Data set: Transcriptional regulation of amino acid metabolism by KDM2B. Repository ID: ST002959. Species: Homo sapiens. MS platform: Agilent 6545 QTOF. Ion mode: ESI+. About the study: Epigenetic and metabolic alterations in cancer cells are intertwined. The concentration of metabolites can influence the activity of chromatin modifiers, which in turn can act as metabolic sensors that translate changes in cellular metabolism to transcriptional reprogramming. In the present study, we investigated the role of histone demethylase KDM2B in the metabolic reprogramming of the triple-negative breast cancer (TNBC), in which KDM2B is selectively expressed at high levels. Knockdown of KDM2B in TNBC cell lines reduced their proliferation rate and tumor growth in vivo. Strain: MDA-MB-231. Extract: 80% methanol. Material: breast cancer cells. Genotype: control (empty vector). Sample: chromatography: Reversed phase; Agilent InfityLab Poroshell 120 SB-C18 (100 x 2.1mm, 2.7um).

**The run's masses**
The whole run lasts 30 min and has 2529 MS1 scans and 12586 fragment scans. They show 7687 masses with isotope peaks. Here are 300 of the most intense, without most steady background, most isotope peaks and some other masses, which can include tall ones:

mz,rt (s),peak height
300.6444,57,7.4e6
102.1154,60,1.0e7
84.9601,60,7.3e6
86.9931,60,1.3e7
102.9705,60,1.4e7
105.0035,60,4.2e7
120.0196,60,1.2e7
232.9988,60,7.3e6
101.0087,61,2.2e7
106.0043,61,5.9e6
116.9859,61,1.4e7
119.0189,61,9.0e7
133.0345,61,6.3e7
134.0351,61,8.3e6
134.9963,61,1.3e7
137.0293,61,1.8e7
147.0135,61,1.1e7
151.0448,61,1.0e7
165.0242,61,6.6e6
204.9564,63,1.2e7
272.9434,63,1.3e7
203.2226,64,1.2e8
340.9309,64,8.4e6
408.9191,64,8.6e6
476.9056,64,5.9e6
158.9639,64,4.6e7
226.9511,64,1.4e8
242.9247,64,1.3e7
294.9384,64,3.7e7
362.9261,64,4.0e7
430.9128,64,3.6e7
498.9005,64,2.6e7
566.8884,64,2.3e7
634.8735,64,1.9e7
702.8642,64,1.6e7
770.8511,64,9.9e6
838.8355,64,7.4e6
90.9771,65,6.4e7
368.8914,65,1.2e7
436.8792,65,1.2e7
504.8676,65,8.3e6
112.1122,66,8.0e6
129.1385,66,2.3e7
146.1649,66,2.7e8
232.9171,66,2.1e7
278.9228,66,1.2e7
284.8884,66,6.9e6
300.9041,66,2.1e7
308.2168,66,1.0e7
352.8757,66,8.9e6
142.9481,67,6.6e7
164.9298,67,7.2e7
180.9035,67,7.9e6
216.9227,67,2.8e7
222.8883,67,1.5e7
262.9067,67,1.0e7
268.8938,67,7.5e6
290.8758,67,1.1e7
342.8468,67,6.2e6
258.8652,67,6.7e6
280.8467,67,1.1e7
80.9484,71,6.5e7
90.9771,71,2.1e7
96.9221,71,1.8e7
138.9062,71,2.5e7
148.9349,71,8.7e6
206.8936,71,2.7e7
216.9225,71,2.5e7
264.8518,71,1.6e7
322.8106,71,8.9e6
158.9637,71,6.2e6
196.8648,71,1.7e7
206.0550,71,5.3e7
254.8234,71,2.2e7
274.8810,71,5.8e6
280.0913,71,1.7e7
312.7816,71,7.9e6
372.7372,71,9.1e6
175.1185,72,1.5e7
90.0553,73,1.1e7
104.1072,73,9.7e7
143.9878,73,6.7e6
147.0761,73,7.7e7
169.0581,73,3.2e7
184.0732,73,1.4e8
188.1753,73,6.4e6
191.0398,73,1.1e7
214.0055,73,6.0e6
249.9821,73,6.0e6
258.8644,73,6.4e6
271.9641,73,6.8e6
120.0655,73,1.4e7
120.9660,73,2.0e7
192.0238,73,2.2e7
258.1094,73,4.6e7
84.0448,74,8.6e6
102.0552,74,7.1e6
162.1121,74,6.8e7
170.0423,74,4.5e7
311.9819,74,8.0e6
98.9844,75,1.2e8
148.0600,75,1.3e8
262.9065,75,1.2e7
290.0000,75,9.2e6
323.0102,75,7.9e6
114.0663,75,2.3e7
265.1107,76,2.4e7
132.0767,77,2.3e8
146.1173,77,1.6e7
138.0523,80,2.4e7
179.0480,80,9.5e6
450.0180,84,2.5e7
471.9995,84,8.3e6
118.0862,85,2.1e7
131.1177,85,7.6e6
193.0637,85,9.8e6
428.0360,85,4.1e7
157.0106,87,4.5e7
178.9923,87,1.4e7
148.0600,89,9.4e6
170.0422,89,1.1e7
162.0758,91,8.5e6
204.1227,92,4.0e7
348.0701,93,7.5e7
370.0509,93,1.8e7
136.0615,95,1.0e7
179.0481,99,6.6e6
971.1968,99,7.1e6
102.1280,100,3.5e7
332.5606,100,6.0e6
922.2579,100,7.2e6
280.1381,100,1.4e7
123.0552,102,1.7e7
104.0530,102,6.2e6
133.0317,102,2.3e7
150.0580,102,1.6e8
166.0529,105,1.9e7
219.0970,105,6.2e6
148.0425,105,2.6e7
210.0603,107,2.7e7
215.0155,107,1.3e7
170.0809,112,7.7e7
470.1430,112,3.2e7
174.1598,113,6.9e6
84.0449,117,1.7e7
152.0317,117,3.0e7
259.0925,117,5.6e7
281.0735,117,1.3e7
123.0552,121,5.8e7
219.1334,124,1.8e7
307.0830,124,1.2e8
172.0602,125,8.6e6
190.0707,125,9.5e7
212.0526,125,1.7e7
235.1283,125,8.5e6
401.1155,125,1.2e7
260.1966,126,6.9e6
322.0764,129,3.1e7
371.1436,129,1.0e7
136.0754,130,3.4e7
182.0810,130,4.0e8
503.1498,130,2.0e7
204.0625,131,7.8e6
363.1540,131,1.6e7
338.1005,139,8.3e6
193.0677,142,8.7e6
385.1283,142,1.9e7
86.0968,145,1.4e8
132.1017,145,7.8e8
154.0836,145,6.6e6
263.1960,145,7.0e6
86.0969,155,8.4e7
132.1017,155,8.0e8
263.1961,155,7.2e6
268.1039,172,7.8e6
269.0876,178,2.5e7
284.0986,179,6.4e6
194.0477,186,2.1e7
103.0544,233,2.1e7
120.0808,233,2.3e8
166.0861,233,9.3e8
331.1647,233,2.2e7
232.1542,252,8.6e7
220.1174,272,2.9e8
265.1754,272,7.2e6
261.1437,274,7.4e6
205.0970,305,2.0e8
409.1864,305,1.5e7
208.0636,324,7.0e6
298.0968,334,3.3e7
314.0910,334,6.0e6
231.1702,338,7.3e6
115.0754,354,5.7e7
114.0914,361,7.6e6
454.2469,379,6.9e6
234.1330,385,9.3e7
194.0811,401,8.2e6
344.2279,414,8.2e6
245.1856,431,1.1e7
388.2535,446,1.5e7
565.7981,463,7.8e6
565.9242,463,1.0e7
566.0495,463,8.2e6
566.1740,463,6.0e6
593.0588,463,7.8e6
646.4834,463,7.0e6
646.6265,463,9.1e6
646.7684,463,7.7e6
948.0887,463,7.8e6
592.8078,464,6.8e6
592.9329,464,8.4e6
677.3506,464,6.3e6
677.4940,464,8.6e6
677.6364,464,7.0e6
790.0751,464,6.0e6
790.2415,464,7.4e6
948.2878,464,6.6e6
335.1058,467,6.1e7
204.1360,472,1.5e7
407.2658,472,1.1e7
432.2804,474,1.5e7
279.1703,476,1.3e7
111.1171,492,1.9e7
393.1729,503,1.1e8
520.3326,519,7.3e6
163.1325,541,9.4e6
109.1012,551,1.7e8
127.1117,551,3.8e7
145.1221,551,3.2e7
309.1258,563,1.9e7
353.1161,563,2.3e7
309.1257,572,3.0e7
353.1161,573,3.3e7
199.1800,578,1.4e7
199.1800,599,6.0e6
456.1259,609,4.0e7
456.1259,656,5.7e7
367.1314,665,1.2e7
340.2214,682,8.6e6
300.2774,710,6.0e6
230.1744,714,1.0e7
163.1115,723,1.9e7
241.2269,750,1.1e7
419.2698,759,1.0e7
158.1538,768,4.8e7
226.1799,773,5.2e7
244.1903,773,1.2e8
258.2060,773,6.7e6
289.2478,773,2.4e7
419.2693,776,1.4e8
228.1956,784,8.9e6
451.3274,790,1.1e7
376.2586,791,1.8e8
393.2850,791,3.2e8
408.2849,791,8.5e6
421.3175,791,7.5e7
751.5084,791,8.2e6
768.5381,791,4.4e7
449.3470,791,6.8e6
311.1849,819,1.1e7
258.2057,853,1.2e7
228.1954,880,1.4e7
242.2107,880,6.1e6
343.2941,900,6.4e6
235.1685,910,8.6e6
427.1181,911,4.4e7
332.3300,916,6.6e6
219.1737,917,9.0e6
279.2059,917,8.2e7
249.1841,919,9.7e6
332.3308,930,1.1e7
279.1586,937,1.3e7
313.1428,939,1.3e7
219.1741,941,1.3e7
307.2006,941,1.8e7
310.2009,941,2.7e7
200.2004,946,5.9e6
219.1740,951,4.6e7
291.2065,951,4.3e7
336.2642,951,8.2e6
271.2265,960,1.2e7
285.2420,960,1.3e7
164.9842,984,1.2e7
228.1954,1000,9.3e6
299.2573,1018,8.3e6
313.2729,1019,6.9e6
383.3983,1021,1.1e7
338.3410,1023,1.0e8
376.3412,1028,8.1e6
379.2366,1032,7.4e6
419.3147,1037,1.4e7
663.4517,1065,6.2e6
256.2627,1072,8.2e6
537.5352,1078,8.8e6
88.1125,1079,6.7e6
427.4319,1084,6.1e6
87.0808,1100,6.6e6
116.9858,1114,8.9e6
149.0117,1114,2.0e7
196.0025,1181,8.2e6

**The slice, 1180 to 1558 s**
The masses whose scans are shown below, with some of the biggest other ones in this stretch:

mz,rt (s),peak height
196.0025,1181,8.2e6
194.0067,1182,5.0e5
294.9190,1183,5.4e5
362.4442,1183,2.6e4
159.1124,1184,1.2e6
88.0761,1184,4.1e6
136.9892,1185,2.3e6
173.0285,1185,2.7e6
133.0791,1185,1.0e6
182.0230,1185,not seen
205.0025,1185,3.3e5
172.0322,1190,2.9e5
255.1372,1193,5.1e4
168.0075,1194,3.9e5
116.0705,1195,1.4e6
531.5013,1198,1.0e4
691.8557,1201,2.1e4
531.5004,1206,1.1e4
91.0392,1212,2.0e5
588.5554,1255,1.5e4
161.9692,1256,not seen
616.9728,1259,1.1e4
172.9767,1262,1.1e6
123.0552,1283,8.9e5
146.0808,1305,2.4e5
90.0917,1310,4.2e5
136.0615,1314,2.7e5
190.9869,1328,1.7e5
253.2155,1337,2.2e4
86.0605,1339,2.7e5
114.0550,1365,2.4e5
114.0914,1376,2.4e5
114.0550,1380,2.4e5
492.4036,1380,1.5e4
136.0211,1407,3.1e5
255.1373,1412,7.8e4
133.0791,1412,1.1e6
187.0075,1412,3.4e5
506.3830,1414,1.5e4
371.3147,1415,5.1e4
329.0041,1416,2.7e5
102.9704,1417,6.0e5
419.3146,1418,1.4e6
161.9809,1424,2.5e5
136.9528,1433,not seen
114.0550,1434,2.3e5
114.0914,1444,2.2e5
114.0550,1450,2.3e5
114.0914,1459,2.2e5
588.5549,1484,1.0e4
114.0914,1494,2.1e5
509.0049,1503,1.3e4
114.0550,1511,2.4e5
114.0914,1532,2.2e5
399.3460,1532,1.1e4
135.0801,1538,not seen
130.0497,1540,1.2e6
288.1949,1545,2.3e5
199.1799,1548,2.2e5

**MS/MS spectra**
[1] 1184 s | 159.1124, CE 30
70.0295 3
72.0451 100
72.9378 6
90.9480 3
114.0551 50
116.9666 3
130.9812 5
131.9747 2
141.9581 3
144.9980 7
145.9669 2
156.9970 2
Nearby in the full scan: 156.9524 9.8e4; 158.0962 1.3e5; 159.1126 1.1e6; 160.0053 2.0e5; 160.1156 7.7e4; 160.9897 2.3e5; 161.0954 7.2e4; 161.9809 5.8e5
[M+H]+ of C7H14N2O2; a weak lead is N,N-dimethylmorpholine-4-carboxamide, CN(C)C(=O)N1CCOCC1 or something close to it. Estimated probability 0.51.
Peaks:
m/z 114.0551 C5H8NO2+ loss of C2H7N
m/z 72.0451 C3H6NO+ loss of C4H9NO
Structure candidates for C7H14N2O2 [M+H]+, most likely first:
N,N-dimethylmorpholine-4-carboxamide, CN(C)C(=O)N1CCOCC1 0.48
other 0.52

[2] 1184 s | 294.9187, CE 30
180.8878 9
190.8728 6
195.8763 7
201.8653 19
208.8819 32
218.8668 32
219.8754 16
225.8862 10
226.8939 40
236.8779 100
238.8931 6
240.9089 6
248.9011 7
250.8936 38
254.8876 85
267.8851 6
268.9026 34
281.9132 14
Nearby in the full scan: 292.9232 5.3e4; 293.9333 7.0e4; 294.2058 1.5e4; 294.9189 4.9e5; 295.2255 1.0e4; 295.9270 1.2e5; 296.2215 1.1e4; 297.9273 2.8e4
Likely inorganic or metal-containing ion. Estimated probability 0.80.

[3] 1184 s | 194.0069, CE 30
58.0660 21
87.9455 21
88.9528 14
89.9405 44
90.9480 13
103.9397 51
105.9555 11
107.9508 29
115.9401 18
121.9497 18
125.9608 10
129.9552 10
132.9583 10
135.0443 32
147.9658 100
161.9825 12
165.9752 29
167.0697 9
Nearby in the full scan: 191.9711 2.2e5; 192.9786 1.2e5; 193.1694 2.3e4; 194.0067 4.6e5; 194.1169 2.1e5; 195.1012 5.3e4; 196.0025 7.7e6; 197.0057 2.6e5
Likely inorganic or metal-containing ion. Estimated probability 0.80.

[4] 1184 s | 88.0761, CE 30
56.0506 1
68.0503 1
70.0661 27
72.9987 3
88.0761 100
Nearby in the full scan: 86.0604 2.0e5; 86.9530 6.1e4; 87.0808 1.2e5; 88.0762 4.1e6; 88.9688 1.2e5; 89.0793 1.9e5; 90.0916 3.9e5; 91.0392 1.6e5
Composition C4H10NO+; not identified further. Estimated probability 0.92.
Peaks:
m/z 88.0761 C4H10NO+ (precursor)
m/z 70.0661 C4H8N+ loss of H2O
m/z 56.0506 C3H6N+ loss of CH4O
Structure candidates, most likely first:
Diethanolamine, OCCNCCO as [M+H-H2O]+ 0.28
1,2-dimethylaziridin-2-ol, CN1CC1(C)O as [M+H]+ 0.05
2-(1-Aziridinyl)ethanol, OCCN1CC1 as [M+H]+ 0.04
other 0.63

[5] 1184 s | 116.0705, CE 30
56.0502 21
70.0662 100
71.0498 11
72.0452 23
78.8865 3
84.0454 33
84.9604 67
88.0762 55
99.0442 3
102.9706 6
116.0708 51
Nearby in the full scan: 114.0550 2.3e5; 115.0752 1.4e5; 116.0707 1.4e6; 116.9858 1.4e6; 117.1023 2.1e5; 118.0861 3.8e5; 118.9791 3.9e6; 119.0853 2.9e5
Ion C5H10NO2+, likely [M+H]+ of C5H9NO2; structure open. Estimated probability 0.77.
Peaks:
m/z 116.0708 C5H10NO2+ (precursor)
m/z 88.0762 C4H10NO+ loss of CO
m/z 84.0454 C4H6NO+ loss of CH4O
m/z 72.0452 C3H6NO+ loss of C2H4O
m/z 71.0498 C4H7O+ loss of CH3NO
m/z 70.0662 C4H8N+ loss of CH2O2
m/z 56.0502 C3H6N+ loss of C2H4O2

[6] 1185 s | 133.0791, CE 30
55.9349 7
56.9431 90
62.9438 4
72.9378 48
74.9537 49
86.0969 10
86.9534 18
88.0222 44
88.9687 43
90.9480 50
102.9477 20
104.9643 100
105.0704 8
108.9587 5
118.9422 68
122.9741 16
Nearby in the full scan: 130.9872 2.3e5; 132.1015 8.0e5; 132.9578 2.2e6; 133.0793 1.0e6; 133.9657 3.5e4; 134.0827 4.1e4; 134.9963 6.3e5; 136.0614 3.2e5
Likely inorganic or metal-containing ion. Estimated probability 0.80. The spectrum may be mixed.

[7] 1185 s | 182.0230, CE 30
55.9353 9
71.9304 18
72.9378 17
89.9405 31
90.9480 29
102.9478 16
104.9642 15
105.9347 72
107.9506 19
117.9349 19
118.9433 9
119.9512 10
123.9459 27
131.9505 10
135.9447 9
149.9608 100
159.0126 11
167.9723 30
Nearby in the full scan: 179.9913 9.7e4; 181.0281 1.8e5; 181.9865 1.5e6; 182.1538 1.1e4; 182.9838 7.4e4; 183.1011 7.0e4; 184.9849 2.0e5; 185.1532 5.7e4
Likely inorganic or metal-containing ion. Estimated probability 0.80.

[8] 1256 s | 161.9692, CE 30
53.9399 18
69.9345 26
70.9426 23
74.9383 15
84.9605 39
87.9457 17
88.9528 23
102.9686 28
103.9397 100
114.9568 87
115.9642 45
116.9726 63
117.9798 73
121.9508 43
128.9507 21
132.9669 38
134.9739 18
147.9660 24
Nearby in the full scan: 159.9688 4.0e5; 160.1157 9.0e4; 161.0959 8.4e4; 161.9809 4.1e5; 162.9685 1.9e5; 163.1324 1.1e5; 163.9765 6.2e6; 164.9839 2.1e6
Likely inorganic or metal-containing ion. Estimated probability 0.80.

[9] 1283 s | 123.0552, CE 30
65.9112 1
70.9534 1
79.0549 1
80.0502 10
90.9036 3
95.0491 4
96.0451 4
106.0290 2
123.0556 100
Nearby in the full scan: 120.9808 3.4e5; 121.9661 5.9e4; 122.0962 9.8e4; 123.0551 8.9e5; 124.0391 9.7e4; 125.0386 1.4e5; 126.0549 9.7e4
Composition C6H7N2O+; not identified further. Estimated probability 1.00. Class: Pyridines and derivatives.
Peaks:
m/z 123.0556 C6H7N2O+ (precursor)
m/z 106.0290 C6H4NO+ loss of NH3
m/z 96.0451 C5H6NO+ loss of HCN
m/z 80.0502 C5H6N+ loss of HNCO

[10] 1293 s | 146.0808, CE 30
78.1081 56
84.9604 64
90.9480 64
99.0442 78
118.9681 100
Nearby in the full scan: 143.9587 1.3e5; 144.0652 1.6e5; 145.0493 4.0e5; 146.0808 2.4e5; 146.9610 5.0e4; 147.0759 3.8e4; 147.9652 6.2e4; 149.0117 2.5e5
Composition C6H12NO3+; not identified further. Much of the strong signal is not assigned to this ion.

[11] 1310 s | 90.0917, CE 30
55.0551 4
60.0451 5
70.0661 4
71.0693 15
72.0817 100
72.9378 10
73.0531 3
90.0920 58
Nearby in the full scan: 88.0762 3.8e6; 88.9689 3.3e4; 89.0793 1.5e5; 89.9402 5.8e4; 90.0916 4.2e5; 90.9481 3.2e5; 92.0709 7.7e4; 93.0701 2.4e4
Ion C4H12NO+, likely [M+H]+ of C4H11NO; structure open. Estimated probability 0.79.
Peaks:
m/z 90.0920 C4H12NO+ (precursor)
m/z 72.0817 C4H10N+ loss of H2O
m/z 60.0451 C2H6NO+ loss of C2H6
m/z 55.0551 C4H7+ loss of H2O + NH3
Structure candidates for C4H11NO [M+H]+, most likely first:
Dimethylethanolamine, CN(C)CCO 0.34
2-(ethylamino)ethanol, CCNCCO 0.04
other 0.62

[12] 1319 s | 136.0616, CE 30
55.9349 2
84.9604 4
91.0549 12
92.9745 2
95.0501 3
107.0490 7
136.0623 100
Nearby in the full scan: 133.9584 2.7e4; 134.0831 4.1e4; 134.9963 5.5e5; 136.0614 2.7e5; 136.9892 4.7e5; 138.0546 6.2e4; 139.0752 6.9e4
Tentative composition C5H6N5+. Possibly formed in the source.

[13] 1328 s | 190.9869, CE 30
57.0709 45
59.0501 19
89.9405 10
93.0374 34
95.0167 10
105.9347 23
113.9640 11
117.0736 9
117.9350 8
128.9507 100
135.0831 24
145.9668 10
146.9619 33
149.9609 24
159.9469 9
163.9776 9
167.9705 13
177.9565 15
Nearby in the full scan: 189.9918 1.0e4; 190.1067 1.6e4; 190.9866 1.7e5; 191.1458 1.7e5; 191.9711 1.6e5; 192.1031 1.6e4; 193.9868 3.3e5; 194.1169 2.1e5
Likely inorganic or metal-containing ion. Estimated probability 0.80.

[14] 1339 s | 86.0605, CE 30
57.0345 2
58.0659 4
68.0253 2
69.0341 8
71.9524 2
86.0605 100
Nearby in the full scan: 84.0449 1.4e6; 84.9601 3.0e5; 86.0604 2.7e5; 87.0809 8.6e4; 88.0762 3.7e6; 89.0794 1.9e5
Composition C4H8NO+; not identified further. Estimated probability 0.92.
Peaks:
m/z 86.0605 C4H8NO+ (precursor)
m/z 69.0341 C4H5O+ loss of NH3
m/z 58.0659 C3H8N+ loss of CO
m/z 57.0345 C3H5O+ loss of CH3N

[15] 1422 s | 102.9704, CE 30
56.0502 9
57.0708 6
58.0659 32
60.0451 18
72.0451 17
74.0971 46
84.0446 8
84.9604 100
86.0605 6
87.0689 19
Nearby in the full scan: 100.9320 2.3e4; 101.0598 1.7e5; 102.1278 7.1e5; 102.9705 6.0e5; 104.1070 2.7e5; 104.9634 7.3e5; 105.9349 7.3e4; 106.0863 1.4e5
Precursor loses H2O to 84.9604.

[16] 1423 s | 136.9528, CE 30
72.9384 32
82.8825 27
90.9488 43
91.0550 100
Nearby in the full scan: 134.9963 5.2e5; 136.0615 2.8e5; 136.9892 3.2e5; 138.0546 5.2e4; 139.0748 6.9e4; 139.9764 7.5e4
Likely inorganic or metal-containing ion. A better scan would help confirm this. Estimated probability 0.78.

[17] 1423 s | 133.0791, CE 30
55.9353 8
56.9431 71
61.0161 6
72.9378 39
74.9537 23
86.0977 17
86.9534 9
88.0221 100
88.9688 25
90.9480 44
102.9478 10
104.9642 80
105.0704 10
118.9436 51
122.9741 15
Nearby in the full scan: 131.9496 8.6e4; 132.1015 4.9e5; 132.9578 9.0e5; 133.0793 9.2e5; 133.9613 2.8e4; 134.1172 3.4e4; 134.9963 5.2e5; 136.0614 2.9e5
Tentative composition C5H13N2S+. Much of the strong signal is not assigned to this ion.

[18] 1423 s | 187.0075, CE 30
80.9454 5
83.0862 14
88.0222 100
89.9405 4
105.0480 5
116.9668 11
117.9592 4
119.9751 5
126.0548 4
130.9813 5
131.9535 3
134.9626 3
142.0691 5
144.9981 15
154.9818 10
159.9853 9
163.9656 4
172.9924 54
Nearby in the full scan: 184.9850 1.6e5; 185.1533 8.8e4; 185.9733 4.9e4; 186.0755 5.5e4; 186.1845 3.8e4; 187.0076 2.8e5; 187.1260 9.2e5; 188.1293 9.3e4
No annotation. The spectrum may be mixed.

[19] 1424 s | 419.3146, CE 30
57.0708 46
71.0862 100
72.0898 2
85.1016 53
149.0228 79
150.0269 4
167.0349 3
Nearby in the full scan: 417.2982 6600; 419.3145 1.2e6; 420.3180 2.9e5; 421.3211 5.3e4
Low-mass fragments fit 85.1016 C6H13+, 71.0862 C5H11+.

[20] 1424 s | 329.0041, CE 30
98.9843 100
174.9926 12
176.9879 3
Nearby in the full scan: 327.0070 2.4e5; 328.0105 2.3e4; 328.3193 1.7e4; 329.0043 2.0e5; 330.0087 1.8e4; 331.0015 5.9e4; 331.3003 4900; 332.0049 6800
Tentative composition C9H19Cl3O4P+. The selected precursor is its M+2 isotope peak. Estimated probability 0.78.

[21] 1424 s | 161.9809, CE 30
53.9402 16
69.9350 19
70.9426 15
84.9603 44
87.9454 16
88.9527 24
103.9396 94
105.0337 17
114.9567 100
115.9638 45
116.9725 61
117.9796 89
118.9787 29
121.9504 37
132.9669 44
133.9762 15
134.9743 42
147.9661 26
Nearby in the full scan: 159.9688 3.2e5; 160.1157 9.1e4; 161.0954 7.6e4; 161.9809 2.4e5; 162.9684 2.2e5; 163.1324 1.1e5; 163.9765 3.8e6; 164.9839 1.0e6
Likely inorganic or metal-containing ion. Estimated probability 0.80.

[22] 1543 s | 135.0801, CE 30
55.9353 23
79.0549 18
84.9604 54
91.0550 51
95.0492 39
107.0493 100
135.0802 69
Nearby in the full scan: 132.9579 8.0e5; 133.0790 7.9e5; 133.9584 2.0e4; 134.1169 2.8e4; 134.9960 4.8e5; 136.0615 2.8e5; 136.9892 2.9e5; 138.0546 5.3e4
Composition C9H11O+; not identified further. Estimated probability 1.00.
Peaks:
m/z 135.0802 C9H11O+ (precursor)
m/z 107.0493 C7H7O+ loss of C2H4
m/z 95.0492 C6H7O+ loss of C3H4
m/z 91.0550 C7H7+ loss of C2H4O
m/z 79.0549 C6H7+ loss of C3H4O

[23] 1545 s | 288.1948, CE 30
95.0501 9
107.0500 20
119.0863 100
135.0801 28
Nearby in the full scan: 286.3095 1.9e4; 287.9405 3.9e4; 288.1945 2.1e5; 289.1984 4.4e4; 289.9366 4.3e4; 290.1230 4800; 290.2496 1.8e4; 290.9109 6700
Ion C18H26NO2+, likely [M+NH4]+ of C18H22O2; structure open. Estimated probability 0.98.
Peaks:
m/z 135.0801 C9H11O+ loss of C9H15NO
m/z 119.0863 C9H11+ loss of C9H15NO2
m/z 107.0500 C7H7O+ loss of C11H19NO
m/z 95.0501 C6H7O+ loss of C12H19NO
Structure candidates for C18H22O2 [M+NH4]+, most likely first:
Dicumyl peroxide, CC(C)(OOC(C)(C)c1ccccc1)c1ccccc1 0.10
other 0.90

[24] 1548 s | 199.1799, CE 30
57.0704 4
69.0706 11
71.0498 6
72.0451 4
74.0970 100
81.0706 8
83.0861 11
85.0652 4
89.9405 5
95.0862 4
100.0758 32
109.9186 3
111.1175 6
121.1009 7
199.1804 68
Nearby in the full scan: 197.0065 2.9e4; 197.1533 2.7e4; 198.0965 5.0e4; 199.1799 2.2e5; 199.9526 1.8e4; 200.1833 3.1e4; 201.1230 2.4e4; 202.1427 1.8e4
Ion C11H23N2O+, likely [M+H]+ of C11H22N2O; structure open. Estimated probability 0.96. Class: Organic carbonic acids and derivatives.
Peaks:
m/z 199.1804 C11H23N2O+ (precursor)
m/z 121.1009 C9H13+
m/z 111.1175 C8H15+ loss of C3H8N2O
m/z 100.0758 C5H10NO+ loss of C6H13N
m/z 95.0862 C7H11+ loss of C4H12N2O
m/z 85.0652 C5H9O+ loss of C6H14N2
m/z 83.0861 C6H11+ loss of C5H12N2O
m/z 81.0706 C6H9+ loss of C5H14N2O
m/z 74.0970 C4H12N+ loss of C7H11NO
m/z 72.0451 C3H6NO+ loss of C8H17N
m/z 71.0498 C4H7O+ loss of C7H16N2
m/z 69.0706 C5H9+ loss of C6H14N2O
m/z 57.0704 C4H9+ loss of C7H14N2O
Structure candidates for C11H22N2O [M+H]+, most likely first:
3-cyclohexyl-1,1-diethylurea, CCN(CC)C(=O)NC1CCCCC1 0.27
other 0.73

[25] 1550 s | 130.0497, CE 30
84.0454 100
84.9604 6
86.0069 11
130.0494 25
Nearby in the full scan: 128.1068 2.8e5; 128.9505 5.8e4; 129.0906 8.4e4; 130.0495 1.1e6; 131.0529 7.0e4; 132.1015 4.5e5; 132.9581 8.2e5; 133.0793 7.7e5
Composition C5H8NO3+; not identified further. Estimated probability 0.99.
Peaks:
m/z 130.0494 C5H8NO3+ (precursor)
m/z 84.0454 C4H6NO+ loss of CH2O2

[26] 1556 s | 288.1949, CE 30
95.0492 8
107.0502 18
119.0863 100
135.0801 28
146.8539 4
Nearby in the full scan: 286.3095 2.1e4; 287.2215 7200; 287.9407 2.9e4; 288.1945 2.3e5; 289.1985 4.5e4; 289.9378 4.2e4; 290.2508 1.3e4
Ion C18H26NO2+, likely [M+NH4]+ of C18H22O2; structure open. Estimated probability 0.98. Class: Benzene and substituted derivatives.
Peaks:
m/z 135.0801 C9H11O+ loss of C9H15NO
m/z 119.0863 C9H11+ loss of C9H15NO2
m/z 107.0502 C7H7O+ loss of C11H19NO
m/z 95.0492 C6H7O+ loss of C12H19NO
Structure candidates for C18H22O2 [M+NH4]+, most likely first:
Dicumyl peroxide, CC(C)(OOC(C)(C)c1ccccc1)c1ccccc1 0.10
other 0.90

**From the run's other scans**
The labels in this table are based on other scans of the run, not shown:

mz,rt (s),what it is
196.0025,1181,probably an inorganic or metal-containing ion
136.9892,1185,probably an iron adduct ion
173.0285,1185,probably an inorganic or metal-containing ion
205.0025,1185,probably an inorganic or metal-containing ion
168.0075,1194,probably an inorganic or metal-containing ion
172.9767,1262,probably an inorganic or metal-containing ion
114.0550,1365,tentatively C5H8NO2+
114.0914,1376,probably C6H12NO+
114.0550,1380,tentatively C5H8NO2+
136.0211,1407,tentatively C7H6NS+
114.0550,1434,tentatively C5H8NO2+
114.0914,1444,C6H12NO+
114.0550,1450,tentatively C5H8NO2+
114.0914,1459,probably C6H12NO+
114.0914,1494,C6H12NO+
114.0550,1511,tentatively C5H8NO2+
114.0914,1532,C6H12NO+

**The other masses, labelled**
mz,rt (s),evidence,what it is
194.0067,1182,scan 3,probably an inorganic or metal-containing ion
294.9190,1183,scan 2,probably an inorganic or metal-containing ion
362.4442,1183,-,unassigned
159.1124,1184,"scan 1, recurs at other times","tentatively N,N-dimethylmorpholine-4-carboxamide or an isomer, C7H14N2O2 [M+H]+ (perhaps background, or a peak's tail)"
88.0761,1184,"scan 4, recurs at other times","C4H10NO+ (perhaps background, or a peak's tail)"
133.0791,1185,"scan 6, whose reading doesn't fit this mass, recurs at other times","unassigned (perhaps background, or a peak's tail)"
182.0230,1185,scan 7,"probably an inorganic or metal-containing ion (not in the survey scan, so doubtful)"
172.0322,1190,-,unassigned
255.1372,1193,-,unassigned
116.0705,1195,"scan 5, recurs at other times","probably C5H9NO2 [M+H]+ (perhaps background, or a peak's tail)"
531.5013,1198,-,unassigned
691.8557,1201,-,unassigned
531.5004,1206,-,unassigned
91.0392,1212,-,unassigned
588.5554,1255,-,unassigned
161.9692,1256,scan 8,"probably an inorganic or metal-containing ion (not in the survey scan, so doubtful)"
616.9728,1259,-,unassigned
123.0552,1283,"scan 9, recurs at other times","C6H7N2O+ (perhaps background, or a peak's tail)"
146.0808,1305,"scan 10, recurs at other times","probably C6H12NO3+ (the spectrum may be mixed) (perhaps background, or a peak's tail)"
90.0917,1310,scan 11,probably C4H11NO [M+H]+
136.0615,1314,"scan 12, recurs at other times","tentatively C5H6N5+ (perhaps background, or a peak's tail)"
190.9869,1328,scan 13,probably an inorganic or metal-containing ion
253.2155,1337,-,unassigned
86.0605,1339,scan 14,C4H8NO+
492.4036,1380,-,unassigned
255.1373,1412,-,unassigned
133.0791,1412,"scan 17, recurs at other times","tentatively C5H13N2S+ (the spectrum may be mixed) (perhaps background, or a peak's tail)"
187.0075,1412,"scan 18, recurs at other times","unassigned (perhaps background, or a peak's tail)"
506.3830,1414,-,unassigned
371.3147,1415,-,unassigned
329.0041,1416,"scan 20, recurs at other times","perhaps an isotope peak of C9H19Cl3O4P+ (perhaps background, or a peak's tail)"
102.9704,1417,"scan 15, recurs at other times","unassigned (perhaps background, or a peak's tail)"
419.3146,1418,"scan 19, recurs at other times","unassigned (perhaps background, or a peak's tail)"
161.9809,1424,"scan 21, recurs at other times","probably an inorganic or metal-containing ion (perhaps background, or a peak's tail)"
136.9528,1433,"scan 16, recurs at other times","probably an inorganic or metal-containing ion (not in the survey scan, so doubtful) (perhaps background, or a peak's tail)"
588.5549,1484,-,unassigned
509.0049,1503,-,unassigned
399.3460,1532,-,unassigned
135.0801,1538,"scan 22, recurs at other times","C9H11O+ (not in the survey scan, so doubtful) (perhaps background, or a peak's tail)"
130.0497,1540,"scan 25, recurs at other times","C5H8NO3+ (perhaps background, or a peak's tail)"
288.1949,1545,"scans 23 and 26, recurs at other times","probably C18H22O2 [M+NH4]+ (perhaps background, or a peak's tail)"
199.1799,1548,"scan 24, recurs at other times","probably C11H22N2O [M+H]+ (perhaps background, or a peak's tail)"